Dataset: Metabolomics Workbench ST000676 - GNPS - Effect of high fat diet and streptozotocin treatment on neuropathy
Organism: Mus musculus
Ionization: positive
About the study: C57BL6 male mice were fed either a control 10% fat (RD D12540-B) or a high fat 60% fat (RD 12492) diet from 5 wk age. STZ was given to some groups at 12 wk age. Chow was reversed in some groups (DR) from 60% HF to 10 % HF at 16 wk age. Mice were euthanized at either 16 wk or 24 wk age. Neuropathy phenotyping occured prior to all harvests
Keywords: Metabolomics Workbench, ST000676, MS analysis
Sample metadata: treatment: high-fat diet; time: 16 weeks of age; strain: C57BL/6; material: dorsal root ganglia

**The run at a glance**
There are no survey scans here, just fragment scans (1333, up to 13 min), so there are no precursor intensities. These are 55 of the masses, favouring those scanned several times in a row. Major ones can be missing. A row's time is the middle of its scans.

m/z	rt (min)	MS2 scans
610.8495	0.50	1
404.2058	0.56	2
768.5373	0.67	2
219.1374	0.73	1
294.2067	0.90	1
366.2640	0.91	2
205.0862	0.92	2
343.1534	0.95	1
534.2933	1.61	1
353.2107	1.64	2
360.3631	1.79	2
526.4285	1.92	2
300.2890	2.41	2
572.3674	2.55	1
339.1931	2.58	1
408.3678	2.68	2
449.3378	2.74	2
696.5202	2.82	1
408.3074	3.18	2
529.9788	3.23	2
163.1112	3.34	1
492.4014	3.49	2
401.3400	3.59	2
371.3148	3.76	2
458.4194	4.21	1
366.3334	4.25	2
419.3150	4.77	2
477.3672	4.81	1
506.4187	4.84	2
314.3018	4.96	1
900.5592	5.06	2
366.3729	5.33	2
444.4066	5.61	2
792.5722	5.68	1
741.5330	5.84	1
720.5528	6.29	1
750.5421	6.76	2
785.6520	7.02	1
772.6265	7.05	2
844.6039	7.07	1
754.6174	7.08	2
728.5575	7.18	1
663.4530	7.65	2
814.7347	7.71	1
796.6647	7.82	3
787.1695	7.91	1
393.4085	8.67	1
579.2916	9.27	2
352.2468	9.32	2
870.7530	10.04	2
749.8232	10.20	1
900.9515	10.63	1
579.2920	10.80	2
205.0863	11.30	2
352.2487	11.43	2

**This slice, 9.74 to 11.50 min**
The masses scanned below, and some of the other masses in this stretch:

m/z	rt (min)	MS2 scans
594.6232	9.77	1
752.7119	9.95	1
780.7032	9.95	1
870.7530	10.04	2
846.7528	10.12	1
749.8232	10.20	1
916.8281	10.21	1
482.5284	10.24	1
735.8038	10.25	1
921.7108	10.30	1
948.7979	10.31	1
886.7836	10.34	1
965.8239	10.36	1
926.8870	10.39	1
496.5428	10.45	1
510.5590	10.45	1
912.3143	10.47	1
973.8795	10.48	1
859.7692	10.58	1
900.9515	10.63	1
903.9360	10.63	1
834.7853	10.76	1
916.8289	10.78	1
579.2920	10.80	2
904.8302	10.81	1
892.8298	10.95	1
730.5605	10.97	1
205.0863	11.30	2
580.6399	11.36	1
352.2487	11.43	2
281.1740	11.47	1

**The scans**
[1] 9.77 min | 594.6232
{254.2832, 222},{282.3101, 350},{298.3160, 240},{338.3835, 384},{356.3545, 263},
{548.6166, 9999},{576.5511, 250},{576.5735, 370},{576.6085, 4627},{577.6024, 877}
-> Reads as inorganic or metal-containing ion.

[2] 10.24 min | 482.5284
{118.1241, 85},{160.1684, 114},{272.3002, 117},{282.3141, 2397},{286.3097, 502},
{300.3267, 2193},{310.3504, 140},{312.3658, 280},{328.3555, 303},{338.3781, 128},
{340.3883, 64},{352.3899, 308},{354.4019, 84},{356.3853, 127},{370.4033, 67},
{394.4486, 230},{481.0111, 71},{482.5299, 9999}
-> Ion formula C32H68NO+; adduct and structure open.
Peaks:
- 282.3141: C19H40N+
- 286.3097: C18H40NO+ (C14H28 lost)
- 300.3267: C19H42NO+ (C13H26 lost)
- 328.3555: C21H46NO+ (C11H22 lost)
- 338.3781: C23H48N+ (C9H20O lost)
- 482.5299: precursor

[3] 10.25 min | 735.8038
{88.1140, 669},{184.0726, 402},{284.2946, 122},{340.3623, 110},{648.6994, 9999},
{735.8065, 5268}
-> Candidate ion formulas, none certain: C49H103N2O+ 0.12.

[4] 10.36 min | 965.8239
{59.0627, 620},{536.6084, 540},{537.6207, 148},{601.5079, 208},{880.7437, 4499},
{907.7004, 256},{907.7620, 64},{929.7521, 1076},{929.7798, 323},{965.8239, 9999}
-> Ion formula C61H109N2O6+; adduct and structure open. Another ion of the same compound would help confirm this.
Peaks:
- 880.7437: C56H98NO6+ (C5H11N lost)
- 965.8239: precursor

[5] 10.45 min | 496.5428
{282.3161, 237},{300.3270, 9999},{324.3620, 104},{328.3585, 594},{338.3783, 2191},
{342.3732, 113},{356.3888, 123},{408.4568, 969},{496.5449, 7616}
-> Ion formula C33H70NO+; adduct and structure open.
Peaks:
- 300.3270: C19H42NO+ (C14H28 lost)
- 328.3585: C21H46NO+ (C12H24 lost)
- 338.3783: C23H48N+ (C10H22O lost)
- 408.4568: C28H58N+ (C5H12O lost)
- 496.5449: precursor

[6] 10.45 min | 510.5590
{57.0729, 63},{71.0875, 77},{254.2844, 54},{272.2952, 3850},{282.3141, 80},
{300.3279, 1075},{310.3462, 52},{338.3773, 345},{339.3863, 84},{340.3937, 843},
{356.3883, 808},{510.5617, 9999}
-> Likely formula C34H72NO ([M]+, ion C34H72NO+).
Chance of each structure for C34H72NO [M]+:
- CCCCCCCCCCCCCCCCC[N+](CCO)(CCCC)CCCCCCCCCCC (in silico), p=0.14
- other, p=0.86
Peaks:
- 272.2952: C17H38NO+
- 300.3279: C19H42NO+
- 338.3773: C23H48N+ (C11H24O lost)
- 340.3937: C23H50N+ (C11H22O lost)
- 356.3883: C23H50NO+ (C11H22 lost)
- 510.5617: precursor

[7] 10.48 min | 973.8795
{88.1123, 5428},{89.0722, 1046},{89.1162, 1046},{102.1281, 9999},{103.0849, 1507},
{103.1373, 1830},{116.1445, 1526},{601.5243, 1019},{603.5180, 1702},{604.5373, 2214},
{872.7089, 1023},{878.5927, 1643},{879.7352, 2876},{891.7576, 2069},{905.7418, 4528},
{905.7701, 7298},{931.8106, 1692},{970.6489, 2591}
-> Low-mass fragments fit 102.1281 C6H16N+, 88.1123 C5H14N+.

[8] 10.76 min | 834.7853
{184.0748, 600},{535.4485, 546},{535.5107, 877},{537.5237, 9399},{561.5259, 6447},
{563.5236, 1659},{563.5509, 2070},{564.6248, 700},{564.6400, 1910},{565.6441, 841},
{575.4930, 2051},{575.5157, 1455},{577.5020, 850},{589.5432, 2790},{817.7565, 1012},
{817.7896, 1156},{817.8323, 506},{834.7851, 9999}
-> Ion formula C53H104NO5+; adduct and structure open. Likely class: Glycerolipids.
Peaks:
- 535.5107: C35H67O3+
- 537.5237: C35H69O3+
- 561.5259: C37H69O3+
- 589.5432: C38H71NO3+•
- 834.7851: precursor

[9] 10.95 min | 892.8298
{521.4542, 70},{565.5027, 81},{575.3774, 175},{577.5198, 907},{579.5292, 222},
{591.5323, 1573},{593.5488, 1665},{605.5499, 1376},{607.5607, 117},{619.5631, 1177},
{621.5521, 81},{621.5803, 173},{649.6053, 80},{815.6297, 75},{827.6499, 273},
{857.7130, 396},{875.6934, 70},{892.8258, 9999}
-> Level 3: TG 53:1 | C56H106O6 | [M+NH4]+.
Peaks:
- 521.4542: C33H61O4+
- 577.5198: C37H69O4+
- 591.5323: C38H71O4+
- 593.5488: C38H73O4+
- 605.5499: C39H73O4+
- 619.5631: C40H75O4+
- 621.5803: C40H77O4+
- 892.8258: precursor

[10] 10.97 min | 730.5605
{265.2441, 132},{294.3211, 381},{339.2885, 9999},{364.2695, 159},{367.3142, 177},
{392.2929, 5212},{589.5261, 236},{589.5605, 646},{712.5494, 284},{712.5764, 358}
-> Candidate ion formulas, none certain: C44H76NO7+ 0.81. Top candidate: [M+H]+ of C44H75NO7. If C44H76NO7+: assigned product ions: 392.2929 C27H38NO+, 339.2885 C21H39O3+.

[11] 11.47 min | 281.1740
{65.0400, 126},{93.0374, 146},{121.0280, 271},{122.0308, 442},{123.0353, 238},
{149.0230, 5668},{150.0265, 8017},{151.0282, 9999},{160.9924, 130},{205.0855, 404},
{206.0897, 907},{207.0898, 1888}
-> Tentative composition C16H25O4+. This spectrum alone may not be enough to confirm it. Some main peaks are unassigned, so the spectrum may be mixed.

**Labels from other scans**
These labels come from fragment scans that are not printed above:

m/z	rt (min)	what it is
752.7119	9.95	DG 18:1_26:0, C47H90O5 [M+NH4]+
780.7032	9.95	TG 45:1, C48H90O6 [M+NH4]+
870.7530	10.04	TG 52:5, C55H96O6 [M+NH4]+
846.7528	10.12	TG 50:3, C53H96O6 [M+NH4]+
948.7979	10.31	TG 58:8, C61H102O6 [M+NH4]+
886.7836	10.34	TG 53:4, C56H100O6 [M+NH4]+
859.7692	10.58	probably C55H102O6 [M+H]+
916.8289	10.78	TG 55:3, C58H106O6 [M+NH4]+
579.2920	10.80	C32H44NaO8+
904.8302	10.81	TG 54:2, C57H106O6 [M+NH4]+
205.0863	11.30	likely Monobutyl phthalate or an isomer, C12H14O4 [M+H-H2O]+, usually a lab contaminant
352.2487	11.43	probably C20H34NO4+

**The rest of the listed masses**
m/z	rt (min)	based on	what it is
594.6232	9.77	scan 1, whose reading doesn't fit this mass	not assigned
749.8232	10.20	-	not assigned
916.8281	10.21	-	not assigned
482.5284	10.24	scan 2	C32H68NO+
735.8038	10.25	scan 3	not assigned
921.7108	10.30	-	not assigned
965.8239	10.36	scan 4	probably C61H109N2O6+
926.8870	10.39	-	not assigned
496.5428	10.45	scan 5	C33H70NO+
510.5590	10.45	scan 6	probably C34H72NO [M]+
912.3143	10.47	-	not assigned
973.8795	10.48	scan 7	not assigned
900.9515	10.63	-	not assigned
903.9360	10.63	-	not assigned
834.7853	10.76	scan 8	C53H104NO5+
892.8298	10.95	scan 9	TG 53:1, C56H106O6 [M+NH4]+
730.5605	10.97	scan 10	not assigned
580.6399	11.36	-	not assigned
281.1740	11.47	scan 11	tentatively C16H25O4+ (the spectrum may be mixed)